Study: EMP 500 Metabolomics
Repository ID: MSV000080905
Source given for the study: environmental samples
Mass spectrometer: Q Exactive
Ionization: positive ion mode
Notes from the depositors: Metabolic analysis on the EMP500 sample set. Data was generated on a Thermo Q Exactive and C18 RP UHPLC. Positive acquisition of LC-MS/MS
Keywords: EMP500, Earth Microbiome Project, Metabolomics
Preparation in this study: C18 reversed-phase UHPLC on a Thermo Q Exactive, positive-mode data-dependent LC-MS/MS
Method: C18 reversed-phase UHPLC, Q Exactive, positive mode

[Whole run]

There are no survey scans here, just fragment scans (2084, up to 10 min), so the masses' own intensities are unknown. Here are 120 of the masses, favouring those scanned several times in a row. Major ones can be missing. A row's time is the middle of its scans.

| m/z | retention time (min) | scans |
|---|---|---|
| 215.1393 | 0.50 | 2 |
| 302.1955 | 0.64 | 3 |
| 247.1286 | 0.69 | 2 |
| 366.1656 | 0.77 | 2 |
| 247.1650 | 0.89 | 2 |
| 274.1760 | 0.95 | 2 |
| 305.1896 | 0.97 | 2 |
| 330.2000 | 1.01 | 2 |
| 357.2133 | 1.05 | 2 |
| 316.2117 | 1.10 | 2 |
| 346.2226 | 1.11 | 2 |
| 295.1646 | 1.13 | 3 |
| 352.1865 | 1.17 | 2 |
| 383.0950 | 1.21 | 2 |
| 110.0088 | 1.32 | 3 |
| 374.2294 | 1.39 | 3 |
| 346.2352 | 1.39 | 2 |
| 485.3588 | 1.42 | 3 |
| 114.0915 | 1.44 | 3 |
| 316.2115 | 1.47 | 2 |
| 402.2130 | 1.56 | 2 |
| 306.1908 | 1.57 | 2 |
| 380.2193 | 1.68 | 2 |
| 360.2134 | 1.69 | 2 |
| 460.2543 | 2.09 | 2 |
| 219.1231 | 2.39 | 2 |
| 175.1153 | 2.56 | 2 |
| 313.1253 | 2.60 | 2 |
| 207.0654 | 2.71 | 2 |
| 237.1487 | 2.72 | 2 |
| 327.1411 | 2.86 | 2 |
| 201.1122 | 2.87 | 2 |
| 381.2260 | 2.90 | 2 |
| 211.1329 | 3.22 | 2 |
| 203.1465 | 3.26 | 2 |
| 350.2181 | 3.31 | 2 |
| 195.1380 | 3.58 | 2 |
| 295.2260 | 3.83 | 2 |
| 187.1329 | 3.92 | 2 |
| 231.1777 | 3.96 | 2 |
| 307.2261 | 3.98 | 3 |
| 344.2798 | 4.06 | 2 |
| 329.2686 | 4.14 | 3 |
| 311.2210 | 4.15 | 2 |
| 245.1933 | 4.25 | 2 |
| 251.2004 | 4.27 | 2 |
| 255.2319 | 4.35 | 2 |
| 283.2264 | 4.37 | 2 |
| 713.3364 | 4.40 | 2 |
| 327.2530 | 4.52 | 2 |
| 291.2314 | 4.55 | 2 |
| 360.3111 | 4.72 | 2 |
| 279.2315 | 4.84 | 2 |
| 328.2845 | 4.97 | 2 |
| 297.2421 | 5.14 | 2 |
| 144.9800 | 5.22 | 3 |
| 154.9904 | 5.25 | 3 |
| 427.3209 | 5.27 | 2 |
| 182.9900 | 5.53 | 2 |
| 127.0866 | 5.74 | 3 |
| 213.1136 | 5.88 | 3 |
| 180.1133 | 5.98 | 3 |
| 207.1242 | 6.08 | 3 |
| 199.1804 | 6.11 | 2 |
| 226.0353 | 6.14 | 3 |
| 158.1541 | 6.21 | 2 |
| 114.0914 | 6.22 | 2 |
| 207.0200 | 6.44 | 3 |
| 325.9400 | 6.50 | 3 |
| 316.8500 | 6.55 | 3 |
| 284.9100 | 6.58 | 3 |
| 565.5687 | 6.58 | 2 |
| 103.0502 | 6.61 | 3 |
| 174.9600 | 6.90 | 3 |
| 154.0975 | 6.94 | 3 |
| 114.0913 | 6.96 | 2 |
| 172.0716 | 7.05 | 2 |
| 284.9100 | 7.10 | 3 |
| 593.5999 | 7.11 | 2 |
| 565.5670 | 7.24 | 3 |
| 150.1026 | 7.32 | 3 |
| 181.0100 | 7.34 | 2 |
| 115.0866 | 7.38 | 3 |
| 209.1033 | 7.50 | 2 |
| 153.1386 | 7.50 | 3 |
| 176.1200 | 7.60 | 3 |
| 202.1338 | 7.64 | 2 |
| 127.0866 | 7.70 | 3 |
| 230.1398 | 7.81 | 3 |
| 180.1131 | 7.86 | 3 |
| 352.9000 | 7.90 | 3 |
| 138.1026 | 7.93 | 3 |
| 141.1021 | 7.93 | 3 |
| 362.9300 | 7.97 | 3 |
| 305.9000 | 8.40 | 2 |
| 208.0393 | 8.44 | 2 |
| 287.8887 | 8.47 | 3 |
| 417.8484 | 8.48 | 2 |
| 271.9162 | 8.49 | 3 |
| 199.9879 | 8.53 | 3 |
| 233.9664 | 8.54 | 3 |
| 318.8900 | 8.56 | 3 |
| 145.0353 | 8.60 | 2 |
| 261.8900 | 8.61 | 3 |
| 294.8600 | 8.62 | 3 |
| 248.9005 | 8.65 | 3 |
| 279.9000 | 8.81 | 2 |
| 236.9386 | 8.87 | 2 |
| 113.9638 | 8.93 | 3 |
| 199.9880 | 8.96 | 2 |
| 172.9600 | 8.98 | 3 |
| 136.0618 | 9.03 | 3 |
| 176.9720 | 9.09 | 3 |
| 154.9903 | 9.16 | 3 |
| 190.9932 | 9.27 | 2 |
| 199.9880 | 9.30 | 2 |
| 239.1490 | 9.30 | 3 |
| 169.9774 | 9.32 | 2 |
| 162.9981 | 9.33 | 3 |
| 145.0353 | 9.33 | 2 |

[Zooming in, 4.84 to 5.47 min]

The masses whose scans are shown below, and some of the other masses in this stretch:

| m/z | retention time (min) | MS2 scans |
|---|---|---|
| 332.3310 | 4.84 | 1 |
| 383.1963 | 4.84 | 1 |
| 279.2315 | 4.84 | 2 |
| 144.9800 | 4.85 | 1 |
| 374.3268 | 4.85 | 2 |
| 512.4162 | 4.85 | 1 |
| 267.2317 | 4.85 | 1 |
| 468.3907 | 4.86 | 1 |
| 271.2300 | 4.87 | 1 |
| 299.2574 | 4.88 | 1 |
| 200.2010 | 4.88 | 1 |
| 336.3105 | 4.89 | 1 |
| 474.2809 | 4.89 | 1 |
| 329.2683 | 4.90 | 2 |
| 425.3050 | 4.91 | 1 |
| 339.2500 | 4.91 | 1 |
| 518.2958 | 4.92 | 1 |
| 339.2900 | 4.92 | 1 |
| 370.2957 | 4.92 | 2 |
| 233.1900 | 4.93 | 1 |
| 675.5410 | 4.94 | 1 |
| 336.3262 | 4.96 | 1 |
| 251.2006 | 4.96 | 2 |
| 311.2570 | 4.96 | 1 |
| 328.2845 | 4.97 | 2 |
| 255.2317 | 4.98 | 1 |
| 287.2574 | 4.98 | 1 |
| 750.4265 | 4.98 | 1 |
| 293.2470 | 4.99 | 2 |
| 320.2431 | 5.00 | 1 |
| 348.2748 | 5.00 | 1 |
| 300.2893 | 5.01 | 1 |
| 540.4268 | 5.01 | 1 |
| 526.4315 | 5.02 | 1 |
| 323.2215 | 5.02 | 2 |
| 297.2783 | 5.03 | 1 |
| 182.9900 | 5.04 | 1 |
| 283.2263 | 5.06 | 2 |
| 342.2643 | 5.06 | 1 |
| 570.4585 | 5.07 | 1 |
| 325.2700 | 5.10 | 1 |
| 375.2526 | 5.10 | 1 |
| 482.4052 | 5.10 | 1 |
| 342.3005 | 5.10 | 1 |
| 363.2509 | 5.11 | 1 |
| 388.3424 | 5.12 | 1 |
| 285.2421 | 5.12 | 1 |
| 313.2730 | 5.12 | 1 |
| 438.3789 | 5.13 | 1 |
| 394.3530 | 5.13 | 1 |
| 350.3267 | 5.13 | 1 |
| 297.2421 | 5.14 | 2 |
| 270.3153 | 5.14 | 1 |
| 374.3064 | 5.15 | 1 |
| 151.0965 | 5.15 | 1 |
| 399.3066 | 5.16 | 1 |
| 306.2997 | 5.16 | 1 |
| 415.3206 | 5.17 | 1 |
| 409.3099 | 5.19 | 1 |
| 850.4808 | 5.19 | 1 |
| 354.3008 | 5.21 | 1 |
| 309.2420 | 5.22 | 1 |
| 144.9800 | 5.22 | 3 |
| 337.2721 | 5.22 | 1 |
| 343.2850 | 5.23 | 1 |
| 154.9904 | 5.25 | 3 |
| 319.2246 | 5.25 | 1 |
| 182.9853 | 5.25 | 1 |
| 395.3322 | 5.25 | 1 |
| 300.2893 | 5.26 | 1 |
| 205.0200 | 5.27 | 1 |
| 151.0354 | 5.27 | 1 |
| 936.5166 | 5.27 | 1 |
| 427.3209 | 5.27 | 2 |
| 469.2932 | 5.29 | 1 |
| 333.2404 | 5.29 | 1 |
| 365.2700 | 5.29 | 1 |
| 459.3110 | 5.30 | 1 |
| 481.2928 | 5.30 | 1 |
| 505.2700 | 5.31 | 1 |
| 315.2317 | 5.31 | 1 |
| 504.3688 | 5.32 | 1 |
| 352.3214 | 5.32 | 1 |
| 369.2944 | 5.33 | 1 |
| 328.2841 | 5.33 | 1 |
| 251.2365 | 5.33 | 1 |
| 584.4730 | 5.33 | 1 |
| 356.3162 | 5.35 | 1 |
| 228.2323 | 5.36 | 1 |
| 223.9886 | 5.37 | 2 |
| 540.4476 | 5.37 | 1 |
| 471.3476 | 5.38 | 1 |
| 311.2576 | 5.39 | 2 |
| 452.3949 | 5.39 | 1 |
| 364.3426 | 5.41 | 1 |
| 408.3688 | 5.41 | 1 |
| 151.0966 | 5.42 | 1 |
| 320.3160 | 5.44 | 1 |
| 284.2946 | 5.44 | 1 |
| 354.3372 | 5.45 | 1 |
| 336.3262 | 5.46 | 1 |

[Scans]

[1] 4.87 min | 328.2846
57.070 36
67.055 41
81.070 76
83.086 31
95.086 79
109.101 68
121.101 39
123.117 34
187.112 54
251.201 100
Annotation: Composition C19H38NO3+; not identified further.
Peak assignments:
- m/z 57.070 C4H9+
- m/z 67.055 C5H7+
- m/z 81.070 C6H9+
- m/z 83.086 C6H11+
- m/z 95.086 C7H11+
- m/z 109.101 C8H13+
- m/z 121.101 C9H13+
- m/z 123.117 C9H15+
- m/z 251.201 C16H27O2+

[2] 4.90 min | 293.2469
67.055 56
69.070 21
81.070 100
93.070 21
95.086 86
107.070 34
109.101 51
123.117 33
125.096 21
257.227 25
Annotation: Composition C19H33O2+; not identified further. Class: Fatty Acyls.
Peak assignments:
- m/z 67.055 C5H7+
- m/z 69.070 C5H9+
- m/z 81.070 C6H9+
- m/z 93.070 C7H9+
- m/z 95.086 C7H11+
- m/z 109.101 C8H13+
- m/z 123.117 C9H15+
- m/z 125.096 C8H13O+
- m/z 257.227 C19H29+

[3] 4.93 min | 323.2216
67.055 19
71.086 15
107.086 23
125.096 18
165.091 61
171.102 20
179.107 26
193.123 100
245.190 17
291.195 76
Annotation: Likely formula C19H30O4 ([M+H]+, ion C19H31O4+).
Peak assignments:
- m/z 67.055 C5H7+
- m/z 71.086 C5H11+
- m/z 107.086 C8H11+
- m/z 125.096 C8H13O+
- m/z 165.091 C10H13O2+
- m/z 171.102 C9H15O3+
- m/z 179.107 C11H15O2+
- m/z 193.123 C12H17O2+
- m/z 245.190 C17H25O+
- m/z 291.195 C18H27O3+

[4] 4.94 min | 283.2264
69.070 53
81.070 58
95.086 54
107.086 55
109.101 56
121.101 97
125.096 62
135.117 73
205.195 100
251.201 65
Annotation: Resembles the [M+H]+ spectrum of FA 18:2;O (m/z 297.2424); the precursor differs by -CH2. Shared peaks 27, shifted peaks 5. Formula C17H30O3, [M+H]+. Treat the relationship as a lead only.
Peak assignments:
- m/z 69.070 C5H9+
- m/z 81.070 C6H9+
- m/z 95.086 C7H11+
- m/z 107.086 C8H11+
- m/z 109.101 C8H13+
- m/z 121.101 C9H13+
- m/z 125.096 C8H13O+
- m/z 135.117 C10H15+

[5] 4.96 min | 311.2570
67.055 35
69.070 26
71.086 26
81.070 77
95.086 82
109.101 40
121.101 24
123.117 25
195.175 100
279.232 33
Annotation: Composition C19H35O3+; not identified further.
Peak assignments:
- m/z 67.055 C5H7+
- m/z 69.070 C5H9+
- m/z 71.086 C5H11+
- m/z 81.070 C6H9+
- m/z 95.086 C7H11+
- m/z 109.101 C8H13+
- m/z 121.101 C9H13+
- m/z 123.117 C9H15+
- m/z 195.175 C13H23O+
- m/z 279.232 C18H31O2+

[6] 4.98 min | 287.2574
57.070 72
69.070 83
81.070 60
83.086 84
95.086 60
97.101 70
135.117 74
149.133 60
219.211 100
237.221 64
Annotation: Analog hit: 16-hydroxypalmitic acid | O=C(O)CCCCCCCCCCCCCCCO | [M+H]+ | delta +14.0157 | +CH2. 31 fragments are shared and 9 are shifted. So [M+H]+ of C17H34O3. Reads as one more CH2 (methylated form or homolog).
Peak assignments:
- m/z 57.070 C4H9+
- m/z 69.070 C5H9+
- m/z 81.070 C6H9+
- m/z 83.086 C6H11+
- m/z 95.086 C7H11+
- m/z 97.101 C7H13+
- m/z 135.117 C10H15+
- m/z 149.133 C11H17+
- m/z 219.211 C16H27+
- m/z 237.221 C16H29O+

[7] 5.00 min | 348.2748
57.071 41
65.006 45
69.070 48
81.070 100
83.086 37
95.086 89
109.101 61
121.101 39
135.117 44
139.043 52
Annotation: Composition C18H38NO5+; not identified further.
Peak assignments:
- m/z 57.071 C4H9+
- m/z 69.070 C5H9+
- m/z 81.070 C6H9+
- m/z 83.086 C6H11+
- m/z 95.086 C7H11+
- m/z 109.101 C8H13+
- m/z 121.101 C9H13+
- m/z 135.117 C10H15+

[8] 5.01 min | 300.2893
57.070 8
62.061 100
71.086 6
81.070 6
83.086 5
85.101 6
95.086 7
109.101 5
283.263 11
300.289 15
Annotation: [M+H]+, C18H37NO2, CCCCCCCCCCCCCCCC(=O)NCCO, Palmitoylethanolamide [level 2] Chain isomers are possible.
Peak assignments:
- m/z 57.070 C4H9+
- m/z 62.061 C2H8NO+
- m/z 71.086 C5H11+
- m/z 81.070 C6H9+
- m/z 83.086 C6H11+
- m/z 85.101 C6H13+
- m/z 95.086 C7H11+
- m/z 109.101 C8H13+
- m/z 283.263 C18H35O2+
- m/z 300.289 C18H38NO2+ (precursor)

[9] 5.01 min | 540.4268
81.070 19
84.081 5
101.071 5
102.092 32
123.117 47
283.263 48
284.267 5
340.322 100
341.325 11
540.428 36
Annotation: Likely formula C31H57NO6 ([M+H]+, ion C31H58NO6+).
Structure candidates for C31H57NO6 [M+H]+, most likely first:
- 0.23 CCCCCCCCCCCCCCCC(=O)OCCN1C(C)(C)CC(OC(=O)CCC(=O)O)CC1(C)C (in silico)
- 0.77 other
Peak assignments:
- m/z 81.070 C6H9+
- m/z 84.081 C5H10N+
- m/z 102.092 C5H12NO+
- m/z 123.117 C9H15+
- m/z 283.263 C18H35O2+
- m/z 340.322 C21H42NO2+
- m/z 540.428 C31H58NO6+ (precursor)

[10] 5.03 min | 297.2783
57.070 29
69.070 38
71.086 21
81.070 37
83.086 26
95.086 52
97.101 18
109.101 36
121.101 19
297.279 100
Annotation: Likely formula C19H36O2 ([M+H]+, ion C19H37O2+).
Peak assignments:
- m/z 57.070 C4H9+
- m/z 69.070 C5H9+
- m/z 71.086 C5H11+
- m/z 81.070 C6H9+
- m/z 83.086 C6H11+
- m/z 95.086 C7H11+
- m/z 97.101 C7H13+
- m/z 109.101 C8H13+
- m/z 121.101 C9H13+
- m/z 297.279 C19H37O2+ (precursor)

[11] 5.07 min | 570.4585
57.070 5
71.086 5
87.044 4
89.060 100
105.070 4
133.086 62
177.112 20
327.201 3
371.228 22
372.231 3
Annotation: Likely formula C29H60O9 ([M+NH4]+, ion C29H64NO9+). Class: Organooxygen compounds.
Structure candidates for C29H60O9 [M+NH4]+, most likely first:
- 0.26 CCCCCCCCCCCC(C)OCCOCCOCCOCCOCCOCCOCCOCCO
- 0.14 CCCCCCCCCCCCCOCCOCCOCCOCCOCCOCCOCCOCCO
- 0.04 CCCCCCCCCCC(CC)OCCOCCOCCOCCOCCOCCOCCOCCO (in silico)
- 0.03 CCCCCCC(CCCCCC)OCCOCCOCCOCCOCCOCCOCCOCCO (in silico)
- 0.53 other
Peak assignments:
- m/z 57.070 C4H9+
- m/z 71.086 C5H11+
- m/z 87.044 C4H7O2+
- m/z 89.060 C4H9O2+
- m/z 105.070 C8H9+
- m/z 133.086 C6H13O3+
- m/z 177.112 C8H17O4+
- m/z 371.228 C16H35O9+

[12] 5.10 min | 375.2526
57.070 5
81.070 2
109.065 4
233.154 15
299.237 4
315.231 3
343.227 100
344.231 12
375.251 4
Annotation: Likely formula C23H34O4 ([M+H]+, ion C23H35O4+).
Structure candidates for C23H34O4 [M+H]+, most likely first:
- 0.10 COC(=O)C1CCCCC1C(=O)c1cc(C(C)(C)C)c(O)c(C(C)(C)C)c1 (in silico)
- 0.90 other
Peak assignments:
- m/z 57.070 C4H9+
- m/z 233.154 C15H21O2+
- m/z 343.227 C22H31O3+
- m/z 375.251 C23H35O4+ (precursor)

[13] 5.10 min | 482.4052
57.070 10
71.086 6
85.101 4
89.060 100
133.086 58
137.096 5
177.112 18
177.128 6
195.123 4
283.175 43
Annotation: Likely formula C25H52O7 ([M+NH4]+, ion C25H56NO7+).
Structure candidates for C25H52O7 [M+NH4]+, most likely first:
- 0.28 CCCCCCCCCCCCCOCCOCCOCCOCCOCCOCCO
- 0.06 CCCCCCCCCCCC(C)OCCOCCOCCOCCOCCOCCO (in silico)
- 0.66 other
Peak assignments:
- m/z 57.070 C4H9+
- m/z 71.086 C5H11+
- m/z 137.096 C9H13O+
- m/z 177.128 C12H17O+
- m/z 283.175 C12H27O7+

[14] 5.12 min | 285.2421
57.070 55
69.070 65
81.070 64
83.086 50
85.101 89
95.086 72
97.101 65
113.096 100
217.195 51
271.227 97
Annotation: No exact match. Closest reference: Methyl 12-hydroxyoctadecanoate, CCCCCCC(O)CCCCCCCCCCC(=O)OC ([M+H]+ 315.2894), shifted by -30.0470 (-C2H6). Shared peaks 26, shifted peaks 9. Ion C17H33O3+, neutral C17H32O3. Treat the relationship as a lead only.
Peak assignments:
- m/z 57.070 C4H9+
- m/z 69.070 C5H9+
- m/z 81.070 C6H9+
- m/z 83.086 C6H11+
- m/z 85.101 C6H13+
- m/z 95.086 C7H11+
- m/z 97.101 C7H13+
- m/z 217.195 C16H25+

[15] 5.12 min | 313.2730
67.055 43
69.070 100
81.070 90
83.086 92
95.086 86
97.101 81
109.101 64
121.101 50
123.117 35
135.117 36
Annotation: Composition C19H37O3+; not identified further.
Peak assignments:
- m/z 67.055 C5H7+
- m/z 69.070 C5H9+
- m/z 81.070 C6H9+
- m/z 83.086 C6H11+
- m/z 95.086 C7H11+
- m/z 97.101 C7H13+
- m/z 109.101 C8H13+
- m/z 121.101 C9H13+
- m/z 123.117 C9H15+
- m/z 135.117 C10H15+

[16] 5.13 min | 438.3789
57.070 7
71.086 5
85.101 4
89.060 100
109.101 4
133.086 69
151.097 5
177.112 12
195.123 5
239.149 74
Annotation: Likely formula C23H48O6 ([M+NH4]+, ion C23H52NO6+).
Structure candidates for C23H48O6 [M+NH4]+, most likely first:
- 0.22 2-[2-[2-[2-(2-tridecoxyethoxy)ethoxy]ethoxy]ethoxy]ethanol, CCCCCCCCCCCCCOCCOCCOCCOCCOCCO
- 0.05 CCCCCCCCCCCC(C)OCCOCCOCCOCCOCCO (in silico)
- 0.73 other
Peak assignments:
- m/z 57.070 C4H9+
- m/z 71.086 C5H11+
- m/z 85.101 C6H13+
- m/z 109.101 C8H13+
- m/z 151.097 C6H15O4+
- m/z 195.123 C8H19O5+
- m/z 239.149 C10H23O6+

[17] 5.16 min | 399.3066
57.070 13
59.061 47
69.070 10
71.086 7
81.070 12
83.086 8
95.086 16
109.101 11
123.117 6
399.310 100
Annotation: Likely formula C21H44O5 ([M+Na]+, ion C21H44NaO5+). Another ion of the same compound would help confirm this.
Peak assignments:
- m/z 57.070 C4H9+
- m/z 69.070 C5H9+
- m/z 71.086 C5H11+
- m/z 81.070 C6H9+
- m/z 83.086 C6H11+
- m/z 95.086 C7H11+
- m/z 109.101 C8H13+
- m/z 123.117 C9H15+
- m/z 399.310 C21H44NaO5+ (precursor)

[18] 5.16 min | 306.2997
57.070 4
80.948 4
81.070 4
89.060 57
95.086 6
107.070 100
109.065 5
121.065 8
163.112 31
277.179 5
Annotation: Likely formula C17H36O3 ([M+NH4]+, ion C17H40NO3+).
Structure candidates for C17H36O3 [M+NH4]+, most likely first:
- 0.39 2-(2-tridecoxyethoxy)ethanol, CCCCCCCCCCCCCOCCOCCO
- 0.61 other
Peak assignments:
- m/z 57.070 C4H9+
- m/z 95.086 C7H11+
- m/z 107.070 C4H11O3+

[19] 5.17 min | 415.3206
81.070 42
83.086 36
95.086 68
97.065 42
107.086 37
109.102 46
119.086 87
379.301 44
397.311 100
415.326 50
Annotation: Precursor loses H2O to 397.311, 2 H2O to 379.301. Small ions: 119.086 C9H11+, 109.102 C8H13+, 107.086 C8H11+, 95.086 C7H11+, 83.086 C6H11+, 81.070 C6H9+. No confident formula. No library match.

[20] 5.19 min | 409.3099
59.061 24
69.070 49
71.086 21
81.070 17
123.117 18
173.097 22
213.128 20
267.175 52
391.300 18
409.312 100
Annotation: Tentative composition C28H41O2+.
Peak assignments:
- m/z 69.070 C5H9+
- m/z 71.086 C5H11+
- m/z 81.070 C6H9+
- m/z 123.117 C9H15+
- m/z 173.097 C12H13O+
- m/z 213.128 C15H17O+
- m/z 267.175 C19H23O+
- m/z 391.300 C28H39O+
- m/z 409.312 C28H41O2+ (precursor)

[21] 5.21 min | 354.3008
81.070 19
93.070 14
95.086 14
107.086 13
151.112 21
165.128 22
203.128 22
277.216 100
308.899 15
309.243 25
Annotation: Tentatively the lipid FA 21:3;O (C21H36O3, [M+NH4]+).
Peak assignments:
- m/z 81.070 C6H9+
- m/z 93.070 C7H9+
- m/z 95.086 C7H11+
- m/z 107.086 C8H11+
- m/z 151.112 C10H15O+
- m/z 165.128 C11H17O+
- m/z 277.216 C18H29O2+
- m/z 309.243 C19H33O3+

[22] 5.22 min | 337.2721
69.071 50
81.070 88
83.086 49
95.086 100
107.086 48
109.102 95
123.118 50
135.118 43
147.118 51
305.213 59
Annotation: Elutes with scan 21, and together they fit one molecule, C21H36O3, as [M+NH4]+ there and [M+H]+ here. Going by this scan only: Small ions: 135.118 C10H15+, 123.118 C9H15+, 109.102 C8H13+, 107.086 C8H11+, 95.086 C7H11+, 83.086 C6H11+, 81.070 C6H9+, 69.071 C5H9+. No confident formula. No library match.

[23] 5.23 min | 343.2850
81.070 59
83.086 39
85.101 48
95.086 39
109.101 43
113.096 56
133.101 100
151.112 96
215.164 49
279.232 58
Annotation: Likely formula C20H38O4 ([M+H]+, ion C20H39O4+).
Peak assignments:
- m/z 81.070 C6H9+
- m/z 83.086 C6H11+
- m/z 85.101 C6H13+
- m/z 95.086 C7H11+
- m/z 109.101 C8H13+
- m/z 113.096 C7H13O+
- m/z 133.101 C10H13+
- m/z 151.112 C10H15O+
- m/z 215.164 C12H23O3+
- m/z 279.232 C18H31O2+

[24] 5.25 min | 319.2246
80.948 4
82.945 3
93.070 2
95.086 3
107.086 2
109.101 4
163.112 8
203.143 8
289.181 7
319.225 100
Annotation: Tentative composition C18H32NaO3+.
Peak assignments:
- m/z 93.070 C7H9+
- m/z 95.086 C7H11+
- m/z 107.086 C8H11+
- m/z 109.101 C8H13+
- m/z 163.112 C11H15O+
- m/z 319.225 C18H32NaO3+ (precursor)

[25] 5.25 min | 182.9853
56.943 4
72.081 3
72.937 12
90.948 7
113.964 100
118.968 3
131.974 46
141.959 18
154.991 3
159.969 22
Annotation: Likely inorganic or metal-containing ion.

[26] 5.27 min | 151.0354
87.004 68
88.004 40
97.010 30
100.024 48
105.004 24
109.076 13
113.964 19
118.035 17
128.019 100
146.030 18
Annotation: Likely magnesium adduct ion: MgC5H7N2O2+.

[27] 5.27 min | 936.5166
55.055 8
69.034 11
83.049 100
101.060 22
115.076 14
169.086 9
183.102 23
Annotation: Small ions: 69.034 C4H5O+, 55.055 C4H7+. No confident formula. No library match.

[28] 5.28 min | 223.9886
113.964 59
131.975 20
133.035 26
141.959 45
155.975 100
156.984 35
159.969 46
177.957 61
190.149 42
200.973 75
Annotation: Likely inorganic or metal-containing ion.

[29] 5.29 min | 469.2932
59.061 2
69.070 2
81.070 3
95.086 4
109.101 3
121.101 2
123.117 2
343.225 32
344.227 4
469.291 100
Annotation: Small ions: 123.117 C9H15+, 121.101 C9H13+, 109.101 C8H13+, 95.086 C7H11+, 81.070 C6H9+, 69.070 C5H9+, 59.061 C2H7N2+. No confident formula. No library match.

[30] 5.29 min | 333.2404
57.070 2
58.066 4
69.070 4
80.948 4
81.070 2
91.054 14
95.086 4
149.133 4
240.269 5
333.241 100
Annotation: Tentative composition C19H34NaO3+.
Peak assignments:
- m/z 57.070 C4H9+
- m/z 69.070 C5H9+
- m/z 81.070 C6H9+
- m/z 91.054 C7H7+
- m/z 95.086 C7H11+
- m/z 149.133 C11H17+
- m/z 333.241 C19H34NaO3+ (precursor)

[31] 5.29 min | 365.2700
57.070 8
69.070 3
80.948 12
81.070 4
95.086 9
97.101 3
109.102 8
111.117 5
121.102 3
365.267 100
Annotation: Tentative composition C22H37O4+. This scan alone may not settle the call.
Peak assignments:
- m/z 57.070 C4H9+
- m/z 69.070 C5H9+
- m/z 81.070 C6H9+
- m/z 95.086 C7H11+
- m/z 97.101 C7H13+
- m/z 109.102 C8H13+
- m/z 111.117 C8H15+
- m/z 121.102 C9H13+
- m/z 365.267 C22H37O4+ (precursor)

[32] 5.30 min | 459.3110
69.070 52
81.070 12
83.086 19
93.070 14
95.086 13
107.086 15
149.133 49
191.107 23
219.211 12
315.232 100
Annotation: Tentatively Chaxine B, CC(C)C(C)C=CC(C)C1CCC2C(=CC(=O)OC3(C)CCC(O)CC3=O)C(=O)CCC21C or a related isomer (C28H42O5, [M+H]+).
Structure candidates for C28H42O5 [M+H]+, most likely first:
- 0.41 Chaxine B, CC(C)C(C)C=CC(C)C1CCC2C(=CC(=O)OC3(C)CCC(O)CC3=O)C(=O)CCC21C
- 0.16 CC(C)C(C)C=CC(C)C1CCC2C(=CC(=O)OC3CCC(C)(O)C(=O)C3)C(=O)CCC21C
- 0.43 other
Peak assignments:
- m/z 69.070 C5H9+
- m/z 81.070 C6H9+
- m/z 83.086 C6H11+
- m/z 93.070 C7H9+
- m/z 95.086 C7H11+
- m/z 107.086 C8H11+
- m/z 149.133 C11H17+
- m/z 191.107 C12H15O2+
- m/z 219.211 C16H27+
- m/z 315.232 C21H31O2+

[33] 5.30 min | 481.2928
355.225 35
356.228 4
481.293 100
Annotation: Comes out with scan 32, and the two masses fit one molecule, C28H42O5, as [M+H]+ there and [M+Na]+ here. The ion is then C28H42NaO5+.

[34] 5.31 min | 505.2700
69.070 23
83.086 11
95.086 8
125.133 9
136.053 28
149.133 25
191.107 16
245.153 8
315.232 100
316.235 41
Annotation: Small ions: 149.133 C11H17+, 125.133 C9H17+, 95.086 C7H11+, 83.086 C6H11+, 69.070 C5H9+. Tentative formulas, best first: C30H37N2O5+ 0.14. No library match.

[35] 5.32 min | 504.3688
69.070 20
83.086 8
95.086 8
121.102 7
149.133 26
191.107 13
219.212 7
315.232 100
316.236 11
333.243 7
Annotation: Likely formula C30H46O5 ([M+NH4]+, ion C30H50NO5+).
Peak assignments:
- m/z 69.070 C5H9+
- m/z 83.086 C6H11+
- m/z 95.086 C7H11+
- m/z 121.102 C9H13+
- m/z 149.133 C11H17+
- m/z 191.107 C12H15O2+
- m/z 219.212 C16H27+
- m/z 315.232 C21H31O2+
- m/z 333.243 C21H33O3+

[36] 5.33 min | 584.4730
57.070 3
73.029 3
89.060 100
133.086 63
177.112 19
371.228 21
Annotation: Tentatively CCCCCCCCCCCCCCOCCOCCOCCOCCOCCOCCOCCOCCO or a related isomer (C30H62O9, [M+NH4]+).
Peak assignments:
- m/z 89.060 C4H9O2+
- m/z 133.086 C6H13O3+
- m/z 177.112 C8H17O4+
- m/z 371.228 C16H35O9+

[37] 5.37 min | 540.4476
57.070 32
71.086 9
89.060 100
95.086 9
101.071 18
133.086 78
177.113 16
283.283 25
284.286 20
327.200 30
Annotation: Likely formula C28H58O8 ([M+NH4]+, ion C28H62NO8+).
Structure candidates for C28H58O8 [M+NH4]+, most likely first:
- 0.50 CCCCCCCCCCCCCCOCCOCCOCCOCCOCCOCCOCCO
- 0.50 other
Peak assignments:
- m/z 57.070 C4H9+
- m/z 71.086 C5H11+
- m/z 95.086 C7H11+
- m/z 327.200 C14H31O8+

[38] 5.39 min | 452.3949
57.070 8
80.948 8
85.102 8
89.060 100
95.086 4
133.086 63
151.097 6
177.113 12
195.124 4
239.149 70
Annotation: Tentatively CCCCCCCCCCCCCCOCCOCCOCCOCCOCCO or a related isomer (C24H50O6, [M+NH4]+). Class: Organooxygen compounds.
Peak assignments:
- m/z 57.070 C4H9+
- m/z 85.102 C6H13+
- m/z 151.097 C6H15O4+
- m/z 239.149 C10H23O6+

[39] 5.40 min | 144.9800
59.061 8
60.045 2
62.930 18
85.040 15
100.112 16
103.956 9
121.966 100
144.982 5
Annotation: Likely inorganic or metal-containing ion. This scan alone may not settle the call.

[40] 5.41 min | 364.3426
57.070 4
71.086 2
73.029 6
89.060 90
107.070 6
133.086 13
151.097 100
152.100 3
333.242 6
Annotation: Tentatively 2-[2-(2-tetradecoxyethoxy)ethoxy]ethanol, CCCCCCCCCCCCCCOCCOCCOCCO or a related isomer (C20H42O4, [M+NH4]+). Class: Organooxygen compounds.
Peak assignments:
- m/z 73.029 C3H5O2+
- m/z 107.070 C4H11O3+
- m/z 151.097 C6H15O4+

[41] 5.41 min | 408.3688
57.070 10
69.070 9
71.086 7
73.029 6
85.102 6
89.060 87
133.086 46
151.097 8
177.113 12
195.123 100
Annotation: Tentatively 2-[2-[2-(2-tetradecoxyethoxy)ethoxy]ethoxy]ethanol, CCCCCCCCCCCCCCOCCOCCOCCOCCO or a related isomer (C22H46O5, [M+NH4]+). Class: Organooxygen compounds.
Peak assignments:
- m/z 57.070 C4H9+
- m/z 69.070 C5H9+
- m/z 71.086 C5H11+
- m/z 73.029 C3H5O2+
- m/z 85.102 C6H13+
- m/z 151.097 C6H15O4+
- m/z 195.123 C8H19O5+

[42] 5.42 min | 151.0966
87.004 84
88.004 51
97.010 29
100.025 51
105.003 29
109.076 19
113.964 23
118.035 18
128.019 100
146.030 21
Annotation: Composition C6H15O4+; not identified further. Much of the strong signal is not assigned to this ion.

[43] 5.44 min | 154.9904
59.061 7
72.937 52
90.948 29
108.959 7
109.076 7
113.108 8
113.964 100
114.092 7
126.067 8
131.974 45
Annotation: Likely inorganic or metal-containing ion.

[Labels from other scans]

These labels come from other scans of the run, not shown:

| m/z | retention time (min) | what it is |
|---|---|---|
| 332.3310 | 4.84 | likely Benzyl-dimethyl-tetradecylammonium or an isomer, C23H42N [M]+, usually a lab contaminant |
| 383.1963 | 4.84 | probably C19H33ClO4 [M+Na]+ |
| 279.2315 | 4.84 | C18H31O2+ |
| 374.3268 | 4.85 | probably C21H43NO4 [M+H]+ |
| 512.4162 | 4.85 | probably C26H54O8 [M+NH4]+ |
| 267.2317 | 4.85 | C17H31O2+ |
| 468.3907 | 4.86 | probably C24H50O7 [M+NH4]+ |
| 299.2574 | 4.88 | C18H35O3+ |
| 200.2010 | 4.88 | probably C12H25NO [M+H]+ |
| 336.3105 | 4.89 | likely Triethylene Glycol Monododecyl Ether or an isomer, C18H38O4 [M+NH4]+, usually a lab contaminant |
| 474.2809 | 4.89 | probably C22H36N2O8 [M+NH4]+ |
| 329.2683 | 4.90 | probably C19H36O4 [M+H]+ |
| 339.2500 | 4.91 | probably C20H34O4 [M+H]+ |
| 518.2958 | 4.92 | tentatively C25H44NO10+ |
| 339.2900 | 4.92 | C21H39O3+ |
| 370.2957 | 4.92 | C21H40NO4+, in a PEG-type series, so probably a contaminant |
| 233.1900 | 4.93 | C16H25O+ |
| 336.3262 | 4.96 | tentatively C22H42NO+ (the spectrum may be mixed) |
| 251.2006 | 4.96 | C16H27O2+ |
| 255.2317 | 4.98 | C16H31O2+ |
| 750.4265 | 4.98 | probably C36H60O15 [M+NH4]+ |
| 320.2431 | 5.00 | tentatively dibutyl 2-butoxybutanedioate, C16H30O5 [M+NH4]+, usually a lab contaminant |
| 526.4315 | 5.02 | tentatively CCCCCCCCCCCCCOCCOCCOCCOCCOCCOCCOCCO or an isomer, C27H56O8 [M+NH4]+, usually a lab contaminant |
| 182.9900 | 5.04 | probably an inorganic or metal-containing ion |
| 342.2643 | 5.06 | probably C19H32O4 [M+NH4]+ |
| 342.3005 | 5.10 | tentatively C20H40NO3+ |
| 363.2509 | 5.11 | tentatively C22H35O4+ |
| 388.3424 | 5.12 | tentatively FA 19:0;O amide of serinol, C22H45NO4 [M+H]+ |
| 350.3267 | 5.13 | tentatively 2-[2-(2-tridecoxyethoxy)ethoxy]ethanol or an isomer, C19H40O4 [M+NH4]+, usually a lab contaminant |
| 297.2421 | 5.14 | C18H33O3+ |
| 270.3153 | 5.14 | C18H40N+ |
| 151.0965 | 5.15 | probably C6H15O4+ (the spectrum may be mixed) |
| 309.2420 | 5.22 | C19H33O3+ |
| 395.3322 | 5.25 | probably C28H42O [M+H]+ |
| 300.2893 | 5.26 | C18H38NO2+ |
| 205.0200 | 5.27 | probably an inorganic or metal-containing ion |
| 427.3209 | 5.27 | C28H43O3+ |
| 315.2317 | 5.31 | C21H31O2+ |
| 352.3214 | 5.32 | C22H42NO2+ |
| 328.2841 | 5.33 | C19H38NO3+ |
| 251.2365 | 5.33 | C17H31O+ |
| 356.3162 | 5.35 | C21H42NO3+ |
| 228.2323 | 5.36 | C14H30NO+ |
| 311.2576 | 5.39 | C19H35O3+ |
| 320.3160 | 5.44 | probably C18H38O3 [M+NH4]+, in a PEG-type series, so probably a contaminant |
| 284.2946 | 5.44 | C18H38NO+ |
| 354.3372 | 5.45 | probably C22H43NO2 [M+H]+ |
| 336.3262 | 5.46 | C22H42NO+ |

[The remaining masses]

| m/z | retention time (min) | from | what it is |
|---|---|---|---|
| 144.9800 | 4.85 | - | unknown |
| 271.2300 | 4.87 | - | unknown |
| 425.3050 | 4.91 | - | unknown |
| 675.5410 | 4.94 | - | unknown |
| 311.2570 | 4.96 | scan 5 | C19H35O3+ |
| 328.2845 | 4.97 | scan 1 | C19H38NO3+ |
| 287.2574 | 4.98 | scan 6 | probably C17H34O3 [M+H]+ |
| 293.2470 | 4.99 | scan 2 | C19H33O2+ |
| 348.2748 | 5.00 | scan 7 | C18H38NO5+ |
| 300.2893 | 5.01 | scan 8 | putatively Palmitoylethanolamide or an isomer, C18H37NO2 [M+H]+ |
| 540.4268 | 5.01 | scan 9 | probably C31H57NO6 [M+H]+ |
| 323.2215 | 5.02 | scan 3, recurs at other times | probably C19H30O4 [M+H]+ (perhaps background, or a peak's tail) |
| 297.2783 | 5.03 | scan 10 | probably C19H36O2 [M+H]+ |
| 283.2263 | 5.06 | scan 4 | probably C17H30O3 [M+H]+ |
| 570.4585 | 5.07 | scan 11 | probably C29H60O9 [M+NH4]+, in a PEG-type series, so probably a contaminant |
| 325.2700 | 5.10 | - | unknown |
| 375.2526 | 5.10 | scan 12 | probably C23H34O4 [M+H]+ |
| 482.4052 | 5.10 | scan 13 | probably C25H52O7 [M+NH4]+, in a PEG-type series, so probably a contaminant |
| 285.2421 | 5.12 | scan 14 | probably C17H32O3 [M+H]+ |
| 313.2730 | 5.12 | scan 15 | C19H37O3+ |
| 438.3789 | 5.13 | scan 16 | probably C23H48O6 [M+NH4]+, in a PEG-type series, so probably a contaminant |
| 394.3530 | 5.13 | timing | probably [M+NH4]+ of the molecule that gives 399.3066 (C21H44O5) |
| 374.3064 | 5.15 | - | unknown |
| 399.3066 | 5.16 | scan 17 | probably C21H44O5 [M+Na]+ |
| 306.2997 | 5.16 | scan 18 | probably C17H36O3 [M+NH4]+, in a PEG-type series, so probably a contaminant |
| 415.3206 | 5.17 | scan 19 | unknown |
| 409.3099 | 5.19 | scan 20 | tentatively C28H41O2+ |
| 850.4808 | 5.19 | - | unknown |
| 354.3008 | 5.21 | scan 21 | tentatively FA 21:3;O, C21H36O3 [M+NH4]+ |
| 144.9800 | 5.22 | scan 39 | probably an inorganic or metal-containing ion |
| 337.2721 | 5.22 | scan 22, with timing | probably [M+H]+ of the molecule that gives 354.3008 (tentatively FA 21:3;O) |
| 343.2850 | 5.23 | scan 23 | probably C20H38O4 [M+H]+ |
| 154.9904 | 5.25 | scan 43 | probably an inorganic or metal-containing ion |
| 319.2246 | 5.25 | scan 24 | tentatively C18H32NaO3+ |
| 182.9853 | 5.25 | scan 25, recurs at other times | probably an inorganic or metal-containing ion (perhaps background, or a peak's tail) |
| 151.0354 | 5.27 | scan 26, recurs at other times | probably a magnesium adduct ion (perhaps background, or a peak's tail) |
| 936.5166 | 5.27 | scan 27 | unknown |
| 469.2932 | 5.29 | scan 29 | unknown |
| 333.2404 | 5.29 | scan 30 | tentatively C19H34NaO3+ |
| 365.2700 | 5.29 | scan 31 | tentatively C22H37O4+ |
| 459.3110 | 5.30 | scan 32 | tentatively Chaxine B or an isomer, C28H42O5 [M+H]+ |
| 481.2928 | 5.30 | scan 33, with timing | probably [M+Na]+ of the molecule that gives 459.3110 (tentatively Chaxine B or an isomer) |
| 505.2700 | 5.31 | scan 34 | unknown |
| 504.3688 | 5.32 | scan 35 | probably C30H46O5 [M+NH4]+ |
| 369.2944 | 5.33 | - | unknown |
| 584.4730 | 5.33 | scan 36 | tentatively CCCCCCCCCCCCCCOCCOCCOCCOCCOCCOCCOCCOCCO or an isomer, C30H62O9 [M+NH4]+, usually a lab contaminant |
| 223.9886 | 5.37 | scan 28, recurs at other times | probably an inorganic or metal-containing ion (perhaps background, or a peak's tail) |
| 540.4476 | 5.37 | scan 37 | probably C28H58O8 [M+NH4]+, in a PEG-type series, so probably a contaminant |
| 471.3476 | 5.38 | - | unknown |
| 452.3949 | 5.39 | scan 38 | tentatively CCCCCCCCCCCCCCOCCOCCOCCOCCOCCO or an isomer, C24H50O6 [M+NH4]+, usually a lab contaminant |
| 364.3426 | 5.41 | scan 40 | tentatively 2-[2-(2-tetradecoxyethoxy)ethoxy]ethanol or an isomer, C20H42O4 [M+NH4]+, usually a lab contaminant |
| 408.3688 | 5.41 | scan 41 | tentatively 2-[2-[2-(2-tetradecoxyethoxy)ethoxy]ethoxy]ethanol or an isomer, C22H46O5 [M+NH4]+, usually a lab contaminant |
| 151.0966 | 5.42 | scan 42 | probably C6H15O4+ (the spectrum may be mixed) |

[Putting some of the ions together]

- At 5.16 min, 2 masses probably come from one molecule, C21H44O5: 399.3066 [M+Na]+ and 394.3530 [M+NH4]+.
- At 5.21 min, 2 masses probably come from one molecule, tentatively FA 21:3;O (C21H36O3): 354.3008 [M+NH4]+ and 337.2721 [M+H]+.
- At 5.30 min, 2 masses probably come from one molecule, tentatively Chaxine B or an isomer (C28H42O5): 459.3110 [M+H]+ and 481.2928 [M+Na]+.